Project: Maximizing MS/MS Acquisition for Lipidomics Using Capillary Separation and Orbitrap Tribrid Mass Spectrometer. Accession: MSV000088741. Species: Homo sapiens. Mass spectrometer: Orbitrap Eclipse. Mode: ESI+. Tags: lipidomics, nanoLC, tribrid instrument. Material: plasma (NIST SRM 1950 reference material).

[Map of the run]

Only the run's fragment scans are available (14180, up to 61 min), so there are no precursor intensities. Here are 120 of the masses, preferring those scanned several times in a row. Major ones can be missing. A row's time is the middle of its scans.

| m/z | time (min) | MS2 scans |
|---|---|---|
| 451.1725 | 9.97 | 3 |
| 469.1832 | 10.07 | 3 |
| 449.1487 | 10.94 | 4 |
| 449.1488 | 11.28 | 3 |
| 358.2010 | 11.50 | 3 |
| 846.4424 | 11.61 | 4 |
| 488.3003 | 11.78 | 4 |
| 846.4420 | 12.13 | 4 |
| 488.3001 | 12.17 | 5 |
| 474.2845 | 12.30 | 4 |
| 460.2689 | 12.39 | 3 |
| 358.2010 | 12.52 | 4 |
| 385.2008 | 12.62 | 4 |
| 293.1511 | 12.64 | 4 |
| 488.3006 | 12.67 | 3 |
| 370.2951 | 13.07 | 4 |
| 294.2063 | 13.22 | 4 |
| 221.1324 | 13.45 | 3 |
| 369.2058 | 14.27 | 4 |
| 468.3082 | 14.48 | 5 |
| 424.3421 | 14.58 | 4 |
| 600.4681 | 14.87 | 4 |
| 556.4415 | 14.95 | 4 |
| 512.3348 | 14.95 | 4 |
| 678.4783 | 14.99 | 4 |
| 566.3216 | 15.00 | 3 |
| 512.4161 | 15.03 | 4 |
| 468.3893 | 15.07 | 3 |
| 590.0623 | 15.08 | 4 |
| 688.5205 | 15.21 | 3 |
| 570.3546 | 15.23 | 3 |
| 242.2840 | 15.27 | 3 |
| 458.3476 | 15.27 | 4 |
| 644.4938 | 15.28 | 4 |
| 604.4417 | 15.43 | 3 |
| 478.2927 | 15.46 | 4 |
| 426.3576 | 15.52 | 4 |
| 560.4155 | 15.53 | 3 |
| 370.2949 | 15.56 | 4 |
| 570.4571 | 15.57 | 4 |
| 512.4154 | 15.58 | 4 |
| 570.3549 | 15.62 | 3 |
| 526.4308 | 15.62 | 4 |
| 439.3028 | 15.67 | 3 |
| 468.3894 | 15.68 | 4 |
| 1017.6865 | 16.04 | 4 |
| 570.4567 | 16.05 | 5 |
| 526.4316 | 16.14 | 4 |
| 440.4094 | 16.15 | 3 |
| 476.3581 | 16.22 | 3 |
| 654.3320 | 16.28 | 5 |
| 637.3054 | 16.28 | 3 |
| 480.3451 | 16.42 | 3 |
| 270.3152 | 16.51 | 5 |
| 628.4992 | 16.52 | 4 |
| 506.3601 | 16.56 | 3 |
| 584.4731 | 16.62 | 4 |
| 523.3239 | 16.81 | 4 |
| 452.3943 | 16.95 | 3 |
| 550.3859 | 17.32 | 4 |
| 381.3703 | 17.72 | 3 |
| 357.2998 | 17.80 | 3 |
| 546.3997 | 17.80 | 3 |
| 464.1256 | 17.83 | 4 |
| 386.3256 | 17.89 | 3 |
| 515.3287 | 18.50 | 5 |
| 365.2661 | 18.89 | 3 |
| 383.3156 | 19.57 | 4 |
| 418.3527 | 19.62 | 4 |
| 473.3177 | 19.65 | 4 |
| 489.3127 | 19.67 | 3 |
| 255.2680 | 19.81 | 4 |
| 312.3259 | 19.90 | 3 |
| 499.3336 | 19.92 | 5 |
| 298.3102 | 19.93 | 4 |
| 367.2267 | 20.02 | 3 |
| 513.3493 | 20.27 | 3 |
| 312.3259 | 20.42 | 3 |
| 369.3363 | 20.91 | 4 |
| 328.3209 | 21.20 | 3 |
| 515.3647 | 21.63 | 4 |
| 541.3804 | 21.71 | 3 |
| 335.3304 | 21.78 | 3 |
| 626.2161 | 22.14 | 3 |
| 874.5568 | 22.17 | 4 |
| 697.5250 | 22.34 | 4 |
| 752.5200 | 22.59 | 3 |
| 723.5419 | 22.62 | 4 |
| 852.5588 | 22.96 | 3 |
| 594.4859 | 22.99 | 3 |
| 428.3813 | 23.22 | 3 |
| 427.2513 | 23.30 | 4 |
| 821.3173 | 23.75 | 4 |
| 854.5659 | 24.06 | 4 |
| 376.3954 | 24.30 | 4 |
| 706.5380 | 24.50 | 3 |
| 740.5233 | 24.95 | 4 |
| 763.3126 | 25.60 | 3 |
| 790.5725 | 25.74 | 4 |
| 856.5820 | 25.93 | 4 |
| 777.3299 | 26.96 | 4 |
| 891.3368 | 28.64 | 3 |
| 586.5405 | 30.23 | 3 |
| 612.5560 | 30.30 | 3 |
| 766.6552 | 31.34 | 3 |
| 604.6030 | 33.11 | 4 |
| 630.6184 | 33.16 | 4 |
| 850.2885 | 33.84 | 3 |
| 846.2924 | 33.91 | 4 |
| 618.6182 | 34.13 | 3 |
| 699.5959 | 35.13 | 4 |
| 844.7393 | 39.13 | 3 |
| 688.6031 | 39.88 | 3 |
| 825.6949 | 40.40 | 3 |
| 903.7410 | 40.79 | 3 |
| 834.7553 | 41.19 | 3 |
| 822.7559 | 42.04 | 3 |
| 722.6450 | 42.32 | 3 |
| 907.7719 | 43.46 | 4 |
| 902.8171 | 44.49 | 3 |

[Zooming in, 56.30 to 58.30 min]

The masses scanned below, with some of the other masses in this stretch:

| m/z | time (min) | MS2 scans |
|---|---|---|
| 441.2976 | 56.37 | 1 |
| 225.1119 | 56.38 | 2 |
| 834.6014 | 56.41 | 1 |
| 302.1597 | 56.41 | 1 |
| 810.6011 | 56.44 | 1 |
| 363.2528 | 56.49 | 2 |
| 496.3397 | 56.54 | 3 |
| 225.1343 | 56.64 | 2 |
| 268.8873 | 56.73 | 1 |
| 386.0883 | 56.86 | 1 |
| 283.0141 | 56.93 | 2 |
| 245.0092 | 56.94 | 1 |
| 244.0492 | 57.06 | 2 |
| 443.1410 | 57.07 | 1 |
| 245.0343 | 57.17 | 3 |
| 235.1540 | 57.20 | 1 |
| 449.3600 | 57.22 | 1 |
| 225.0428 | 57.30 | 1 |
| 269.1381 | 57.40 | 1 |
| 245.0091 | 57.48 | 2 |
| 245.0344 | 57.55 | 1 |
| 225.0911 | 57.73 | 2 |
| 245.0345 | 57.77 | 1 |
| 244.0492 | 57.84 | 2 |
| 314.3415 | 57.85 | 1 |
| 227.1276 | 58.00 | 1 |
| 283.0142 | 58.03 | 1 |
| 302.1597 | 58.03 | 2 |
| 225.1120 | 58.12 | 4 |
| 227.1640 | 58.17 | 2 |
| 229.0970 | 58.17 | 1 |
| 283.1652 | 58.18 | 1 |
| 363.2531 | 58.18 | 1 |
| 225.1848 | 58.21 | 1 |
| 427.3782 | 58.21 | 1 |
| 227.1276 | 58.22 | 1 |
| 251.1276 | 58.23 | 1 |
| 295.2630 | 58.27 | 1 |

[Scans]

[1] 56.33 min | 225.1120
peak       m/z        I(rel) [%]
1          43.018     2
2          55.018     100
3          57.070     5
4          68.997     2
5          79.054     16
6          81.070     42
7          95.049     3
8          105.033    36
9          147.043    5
Ion formula C12H17O4+; adduct and structure open.
Fragment ions:
  147.043 C9H7O2+
  105.033 C7H5O+
  81.070 C6H9+
  79.054 C6H7+
  57.070 C4H9+
  55.018 C3H3O+

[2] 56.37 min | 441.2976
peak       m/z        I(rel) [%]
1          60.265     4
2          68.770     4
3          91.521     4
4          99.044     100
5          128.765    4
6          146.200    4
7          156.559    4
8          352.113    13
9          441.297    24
Best ion formula, uncertain: C26H42NaO4+. Another ion of the same compound would help confirm this.
Fragment ions:
  441.297 C26H42NaO4+ (precursor)
  99.044 C5H7O2+

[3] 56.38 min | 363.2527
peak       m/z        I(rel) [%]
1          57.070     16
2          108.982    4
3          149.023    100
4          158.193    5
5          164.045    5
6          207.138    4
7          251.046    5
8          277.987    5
Likely formula C22H34O4 ([M+H]+, ion C22H35O4+).
Fragment ions:
  207.138 C13H19O2+
  149.023 C8H5O3+
  57.070 C4H9+

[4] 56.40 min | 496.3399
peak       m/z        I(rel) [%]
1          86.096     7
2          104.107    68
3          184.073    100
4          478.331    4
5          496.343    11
Ion formula C24H51NO7P+; adduct and structure open.
Fragment ions:
  496.343 C24H51NO7P+ (precursor)
  184.073 C5H15NO4P+
  104.107 C5H14NO+
  86.096 C5H12N+

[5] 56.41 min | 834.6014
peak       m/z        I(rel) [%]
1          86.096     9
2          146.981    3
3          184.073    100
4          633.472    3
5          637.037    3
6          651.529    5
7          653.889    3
[M+H]+ of PC 40:6, C48H84NO8P.
Fragment ions:
  651.529 C36H76O7P+
  184.073 C5H15NO4P+
  86.096 C5H12N+

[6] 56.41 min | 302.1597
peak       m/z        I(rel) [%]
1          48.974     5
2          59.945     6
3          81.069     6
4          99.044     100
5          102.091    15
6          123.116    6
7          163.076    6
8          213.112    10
Ion formula C14H24NO6+; adduct and structure open.
Fragment ions:
  213.112 C11H17O4+ (C3H7NO2 lost)
  163.076 C10H11O2+
  123.116 C9H15+
  102.091 C5H12NO+
  99.044 C5H7O2+
  81.069 C6H9+

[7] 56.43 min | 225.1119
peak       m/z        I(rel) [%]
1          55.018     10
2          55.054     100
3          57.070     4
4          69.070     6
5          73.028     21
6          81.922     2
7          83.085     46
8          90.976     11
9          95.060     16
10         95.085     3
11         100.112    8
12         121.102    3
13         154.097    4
Ion formula C12H17O4+; adduct and structure open.
Fragment ions:
  83.085 C6H11+
  73.028 C3H5O2+
  69.070 C5H9+
  57.070 C4H9+
  55.054 C4H7+
  55.018 C3H3O+
Possible structures for C12H16O4 [M+H]+ (probability):
  C#CC(=O)OCCCCCCOC(=O)C=C (in silico): 16%
  (1-prop-2-enoyloxycyclohexyl) prop-2-enoate, C=CC(=O)OC1(OC(=O)C=C)CCCCC1: 3%
  none of these: 81%

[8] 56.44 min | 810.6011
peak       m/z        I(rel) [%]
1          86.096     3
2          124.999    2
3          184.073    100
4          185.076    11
Lipid: PC 38:4 (C46H84NO8P, [M+H]+).
Fragment ions:
  184.073 C5H15NO4P+

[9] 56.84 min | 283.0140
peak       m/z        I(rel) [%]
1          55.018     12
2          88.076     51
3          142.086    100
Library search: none. Formula: undetermined. Fragments with one fitting formula: 55.018 C3H3O+.

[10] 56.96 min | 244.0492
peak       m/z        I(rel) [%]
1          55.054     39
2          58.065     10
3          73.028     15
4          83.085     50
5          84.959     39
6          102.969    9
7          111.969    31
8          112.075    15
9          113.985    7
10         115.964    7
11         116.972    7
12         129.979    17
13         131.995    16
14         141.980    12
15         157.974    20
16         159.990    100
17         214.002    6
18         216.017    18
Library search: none. Formula: undetermined. Neutral losses: C2H4 to 216.017. Fragments with one fitting formula: 112.075 C6H10NO+, 83.085 C6H11+, 73.028 C3H5O2+, 58.065 C3H8N+, 55.054 C4H7+.

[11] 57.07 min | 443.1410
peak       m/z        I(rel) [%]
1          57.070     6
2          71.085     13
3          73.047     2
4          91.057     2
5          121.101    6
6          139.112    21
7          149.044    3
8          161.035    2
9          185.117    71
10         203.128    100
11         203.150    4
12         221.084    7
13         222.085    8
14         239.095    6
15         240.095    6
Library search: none. Formula: undetermined. Fragments with one fitting formula: 139.112 C9H15O+, 121.101 C9H13+, 71.085 C5H11+, 57.070 C4H9+.

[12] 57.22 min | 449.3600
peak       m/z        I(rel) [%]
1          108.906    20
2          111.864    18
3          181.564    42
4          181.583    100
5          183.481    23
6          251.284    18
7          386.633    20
Ion formula C26H50NaO4+; adduct and structure open. Another ion of the same compound would help confirm this. Some main peaks are unassigned, so the spectrum may be mixed.

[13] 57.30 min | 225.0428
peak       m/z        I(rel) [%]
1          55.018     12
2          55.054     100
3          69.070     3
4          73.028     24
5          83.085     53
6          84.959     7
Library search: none. Ranked ion formulas (unconfirmed): C7H13O6S+ 0.84. If right, neutral C7H12O6S, [M+H]+. Under C7H13O6S+: fragment formulas: 83.085 C6H11+, 73.028 C3H5O2+, 55.054 C4H7+, 55.018 C3H3O+.

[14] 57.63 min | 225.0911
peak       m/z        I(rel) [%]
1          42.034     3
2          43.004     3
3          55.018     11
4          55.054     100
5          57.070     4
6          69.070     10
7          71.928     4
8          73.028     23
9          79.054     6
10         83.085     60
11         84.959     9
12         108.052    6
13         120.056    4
Precursor ion composition C15H13O2+; no structure assigned.
Fragment ions:
  79.054 C6H7+
  73.028 C3H5O2+
  55.054 C4H7+
  55.018 C3H3O+

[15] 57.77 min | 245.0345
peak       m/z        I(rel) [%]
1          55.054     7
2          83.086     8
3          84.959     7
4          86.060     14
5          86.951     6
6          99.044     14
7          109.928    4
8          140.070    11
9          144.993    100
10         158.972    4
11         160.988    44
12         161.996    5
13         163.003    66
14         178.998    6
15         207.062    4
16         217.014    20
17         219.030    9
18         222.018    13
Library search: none. Formula: undetermined. Fragments with one fitting formula: 86.060 C4H8NO+.

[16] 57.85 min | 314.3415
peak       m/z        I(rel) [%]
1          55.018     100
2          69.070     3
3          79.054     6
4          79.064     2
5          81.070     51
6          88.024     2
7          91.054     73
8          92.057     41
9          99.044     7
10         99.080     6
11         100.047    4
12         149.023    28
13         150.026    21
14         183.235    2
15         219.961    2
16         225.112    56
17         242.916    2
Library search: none. Formula: undetermined. Fragments with one fitting formula: 99.080 C6H11O+, 99.044 C5H7O2+, 91.054 C7H7+, 81.070 C6H9+, 79.054 C6H7+, 55.018 C3H3O+.

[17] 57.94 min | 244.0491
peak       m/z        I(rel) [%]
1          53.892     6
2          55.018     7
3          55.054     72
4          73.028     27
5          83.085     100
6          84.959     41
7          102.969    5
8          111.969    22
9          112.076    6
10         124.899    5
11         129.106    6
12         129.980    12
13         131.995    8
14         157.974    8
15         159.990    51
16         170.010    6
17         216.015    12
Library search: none. Formula: undetermined. Fragments with one fitting formula: 112.076 C6H10NO+, 83.085 C6H11+, 73.028 C3H5O2+, 55.054 C4H7+, 55.018 C3H3O+.

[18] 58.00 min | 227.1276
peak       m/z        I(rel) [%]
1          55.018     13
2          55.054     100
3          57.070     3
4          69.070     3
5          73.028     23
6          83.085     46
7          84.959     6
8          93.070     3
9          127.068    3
Likely formula C12H18O4 ([M+H]+, ion C12H19O4+).
Fragment ions:
  83.085 C6H11+
  73.028 C3H5O2+
  55.054 C4H7+
  55.018 C3H3O+
Possible structures for C12H18O4 [M+H]+ (probability):
  1,6-Bis(acryloyloxy)hexane, C=CC(=O)OCCCCCCOC(=O)C=C: 49%
  (3-methyl-5-prop-2-enoyloxypentyl) prop-2-enoate, C=CC(=O)OCCC(C)CCOC(=O)C=C: 7%
  2-prop-2-enoyloxyhexyl prop-2-enoate, C=CC(=O)OCC(CCCC)OC(=O)C=C: 4%
  5-prop-2-enoyloxyhexyl prop-2-enoate, C=CC(=O)OCCCCC(C)OC(=O)C=C: 4%
  none of these: 36%

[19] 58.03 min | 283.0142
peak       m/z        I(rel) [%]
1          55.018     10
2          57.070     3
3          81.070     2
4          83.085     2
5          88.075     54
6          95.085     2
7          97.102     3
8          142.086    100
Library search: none. Formula: undetermined. Fragments with one fitting formula: 55.018 C3H3O+.

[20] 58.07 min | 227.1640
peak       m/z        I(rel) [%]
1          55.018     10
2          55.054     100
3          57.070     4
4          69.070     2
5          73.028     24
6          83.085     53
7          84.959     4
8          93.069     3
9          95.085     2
Ion formula C13H23O3+; adduct and structure open.
Fragment ions:
  83.085 C6H11+
  73.028 C3H5O2+
  57.070 C4H9+
  55.054 C4H7+
  55.018 C3H3O+

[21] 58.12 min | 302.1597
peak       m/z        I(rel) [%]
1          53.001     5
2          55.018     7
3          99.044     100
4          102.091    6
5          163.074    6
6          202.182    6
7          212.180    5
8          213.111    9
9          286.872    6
Likely formula C14H20O6 ([M+NH4]+, ion C14H24NO6+).
Fragment ions:
  213.111 C11H17O4+ (C3H7NO2 lost)
  163.074 C10H11O2+
  99.044 C5H7O2+
  55.018 C3H3O+
  53.001 C3HO+

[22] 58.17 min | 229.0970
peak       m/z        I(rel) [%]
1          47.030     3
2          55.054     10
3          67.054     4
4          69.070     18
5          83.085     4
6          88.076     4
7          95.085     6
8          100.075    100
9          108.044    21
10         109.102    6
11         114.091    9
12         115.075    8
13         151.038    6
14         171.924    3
Precursor ion composition C13H13N2O2+; no structure assigned.
Fragment ions:
  108.044 C6H6NO+
  69.070 C5H9+
  55.054 C4H7+

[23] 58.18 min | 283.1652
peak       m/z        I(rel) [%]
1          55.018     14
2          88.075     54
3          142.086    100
Best ion formula, uncertain: C14H23N2O4+.
Fragment ions:
  142.086 C7H12NO2+
  88.075 C4H10NO+
  55.018 C3H3O+

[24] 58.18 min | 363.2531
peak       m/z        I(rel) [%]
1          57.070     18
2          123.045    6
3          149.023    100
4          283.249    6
Likely formula C22H34O4 ([M+H]+, ion C22H35O4+).
Fragment ions:
  149.023 C8H5O3+
  57.070 C4H9+

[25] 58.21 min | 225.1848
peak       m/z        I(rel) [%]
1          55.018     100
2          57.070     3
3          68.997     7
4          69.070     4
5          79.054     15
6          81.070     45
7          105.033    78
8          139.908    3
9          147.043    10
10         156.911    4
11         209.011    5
Likely formula C14H24O2 ([M+H]+, ion C14H25O2+).
Fragment ions:
  81.070 C6H9+
  79.054 C6H7+
  69.070 C5H9+
  68.997 C3HO2+
  55.018 C3H3O+
Possible structures for C14H24O2 [M+H]+ (probability):
  CC(C)C(=O)OC1CC2CCC1(C)C2(C)C: 14%
  Neryl butyrate, CCCC(=O)OCC=C(C)CCC=C(C)C: 8%
  geranyl isobutyrate, CC(C)=CCCC(C)=CCOC(=O)C(C)C: 7%
  Bornyl butyrate, CCCC(=O)OC1CC2CCC1(C)C2(C)C: 5%
  none of these: 66%

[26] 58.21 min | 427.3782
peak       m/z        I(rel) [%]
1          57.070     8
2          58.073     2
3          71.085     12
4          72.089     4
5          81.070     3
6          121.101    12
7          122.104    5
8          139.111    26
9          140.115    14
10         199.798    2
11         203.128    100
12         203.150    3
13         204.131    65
Likely formula C26H50O4 ([M+H]+, ion C26H51O4+).
Fragment ions:
  203.128 C10H19O4+
  139.111 C9H15O+
  121.101 C9H13+
  71.085 C5H11+
  57.070 C4H9+

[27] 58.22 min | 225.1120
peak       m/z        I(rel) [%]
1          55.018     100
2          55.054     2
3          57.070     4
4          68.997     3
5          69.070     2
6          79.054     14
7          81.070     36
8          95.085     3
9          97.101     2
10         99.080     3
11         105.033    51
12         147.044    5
Ion formula C12H17O4+; adduct and structure open.
Fragment ions:
  147.044 C9H7O2+
  105.033 C7H5O+
  81.070 C6H9+
  79.054 C6H7+
  57.070 C4H9+
  55.018 C3H3O+

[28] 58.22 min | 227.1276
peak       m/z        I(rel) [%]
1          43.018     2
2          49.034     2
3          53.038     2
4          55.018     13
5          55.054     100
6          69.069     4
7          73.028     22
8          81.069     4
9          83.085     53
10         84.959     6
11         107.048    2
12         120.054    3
Likely formula C12H18O4 ([M+H]+, ion C12H19O4+).
Fragment ions:
  83.085 C6H11+
  73.028 C3H5O2+
  55.054 C4H7+
  55.018 C3H3O+
Possible structures for C12H18O4 [M+H]+ (probability):
  1,6-Bis(acryloyloxy)hexane, C=CC(=O)OCCCCCCOC(=O)C=C: 49%
  (3-methyl-5-prop-2-enoyloxypentyl) prop-2-enoate, C=CC(=O)OCCC(C)CCOC(=O)C=C: 7%
  2-prop-2-enoyloxyhexyl prop-2-enoate, C=CC(=O)OCC(CCCC)OC(=O)C=C: 4%
  5-prop-2-enoyloxyhexyl prop-2-enoate, C=CC(=O)OCCCCC(C)OC(=O)C=C: 4%
  none of these: 36%

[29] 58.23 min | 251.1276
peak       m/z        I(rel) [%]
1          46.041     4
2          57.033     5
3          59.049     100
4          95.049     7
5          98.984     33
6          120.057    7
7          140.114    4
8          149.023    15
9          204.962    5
Likely formula C14H18O4 ([M+H]+, ion C14H19O4+).
Fragment ions:
  149.023 C8H5O3+
  95.049 C6H7O+
  59.049 C3H7O+
  57.033 C3H5O+
Possible structures for C14H18O4 [M+H]+ (probability):
  Dipropyl phthalate, CCCOC(=O)c1ccccc1C(=O)OCCC: 28%
  CC1COC(c2ccc(C3OCC(C)O3)cc2)O1: 6%
  ethyl 2-(4-acetylphenoxy)-2-methylpropanoate, CCOC(=O)C(C)(C)Oc1ccc(C(C)=O)cc1: 3%
  CC(C)(O)C(=O)c1ccc(C(=O)C(C)(C)O)cc1: 3%
  none of these: 60%

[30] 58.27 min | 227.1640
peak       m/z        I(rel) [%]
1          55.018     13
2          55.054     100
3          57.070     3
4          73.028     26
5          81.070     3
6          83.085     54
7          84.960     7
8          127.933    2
Ion formula C13H23O3+; adduct and structure open.
Fragment ions:
  83.085 C6H11+
  73.028 C3H5O2+
  55.054 C4H7+
  55.018 C3H3O+

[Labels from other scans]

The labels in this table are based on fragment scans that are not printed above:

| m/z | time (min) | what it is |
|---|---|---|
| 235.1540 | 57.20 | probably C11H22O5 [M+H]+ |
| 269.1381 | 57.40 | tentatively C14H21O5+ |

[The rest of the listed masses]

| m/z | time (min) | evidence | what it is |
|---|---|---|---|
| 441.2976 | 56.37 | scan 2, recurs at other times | tentatively C26H42NaO4+ (perhaps background, or a peak's tail) |
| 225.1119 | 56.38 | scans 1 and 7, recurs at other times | C12H17O4+ (perhaps background, or a peak's tail) |
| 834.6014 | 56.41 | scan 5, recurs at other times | PC 40:6, C48H84NO8P [M+H]+ (perhaps background, or a peak's tail) |
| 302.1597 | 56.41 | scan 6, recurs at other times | C14H24NO6+ (perhaps background, or a peak's tail) |
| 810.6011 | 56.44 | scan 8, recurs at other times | PC 38:4, C46H84NO8P [M+H]+ (perhaps background, or a peak's tail) |
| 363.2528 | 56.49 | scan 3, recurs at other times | probably C22H34O4 [M+H]+ (perhaps background, or a peak's tail) |
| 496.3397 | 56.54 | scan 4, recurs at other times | C24H51NO7P+ (perhaps background, or a peak's tail) |
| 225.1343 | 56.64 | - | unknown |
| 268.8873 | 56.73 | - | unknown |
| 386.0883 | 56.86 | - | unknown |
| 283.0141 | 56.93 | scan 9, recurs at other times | unknown (perhaps background, or a peak's tail) |
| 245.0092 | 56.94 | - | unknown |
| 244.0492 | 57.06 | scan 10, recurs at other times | unknown (perhaps background, or a peak's tail) |
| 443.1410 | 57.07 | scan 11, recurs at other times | unknown (perhaps background, or a peak's tail) |
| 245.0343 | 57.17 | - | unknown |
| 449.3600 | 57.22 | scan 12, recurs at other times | probably C26H50NaO4+ (the spectrum may be mixed) (perhaps background, or a peak's tail) |
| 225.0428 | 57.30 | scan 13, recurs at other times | unknown (perhaps background, or a peak's tail) |
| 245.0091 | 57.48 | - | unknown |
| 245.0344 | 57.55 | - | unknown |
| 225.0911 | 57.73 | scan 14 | C15H13O2+ |
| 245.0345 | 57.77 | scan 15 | unknown |
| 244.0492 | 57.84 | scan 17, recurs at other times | unknown (perhaps background, or a peak's tail) |
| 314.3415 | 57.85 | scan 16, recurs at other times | unknown (perhaps background, or a peak's tail) |
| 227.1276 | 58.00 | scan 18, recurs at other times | probably C12H18O4 [M+H]+ (perhaps background, or a peak's tail) |
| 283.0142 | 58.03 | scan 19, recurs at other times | unknown (perhaps background, or a peak's tail) |
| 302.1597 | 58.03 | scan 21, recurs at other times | probably C14H20O6 [M+NH4]+ (perhaps background, or a peak's tail) |
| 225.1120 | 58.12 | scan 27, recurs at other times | C12H17O4+ (perhaps background, or a peak's tail) |
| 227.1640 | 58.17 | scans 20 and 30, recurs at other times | C13H23O3+ (perhaps background, or a peak's tail) |
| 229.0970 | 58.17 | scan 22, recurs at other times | C13H13N2O2+ (perhaps background, or a peak's tail) |
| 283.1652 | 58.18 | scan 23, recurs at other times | tentatively C14H23N2O4+ (perhaps background, or a peak's tail) |
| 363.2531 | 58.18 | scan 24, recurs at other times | probably C22H34O4 [M+H]+ (perhaps background, or a peak's tail) |
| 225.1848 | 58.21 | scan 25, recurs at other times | probably C14H24O2 [M+H]+ (perhaps background, or a peak's tail) |
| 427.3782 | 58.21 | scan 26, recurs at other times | probably C26H50O4 [M+H]+ (perhaps background, or a peak's tail) |
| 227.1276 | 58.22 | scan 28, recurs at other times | probably C12H18O4 [M+H]+ (perhaps background, or a peak's tail) |
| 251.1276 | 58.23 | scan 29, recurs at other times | probably C14H18O4 [M+H]+ (perhaps background, or a peak's tail) |
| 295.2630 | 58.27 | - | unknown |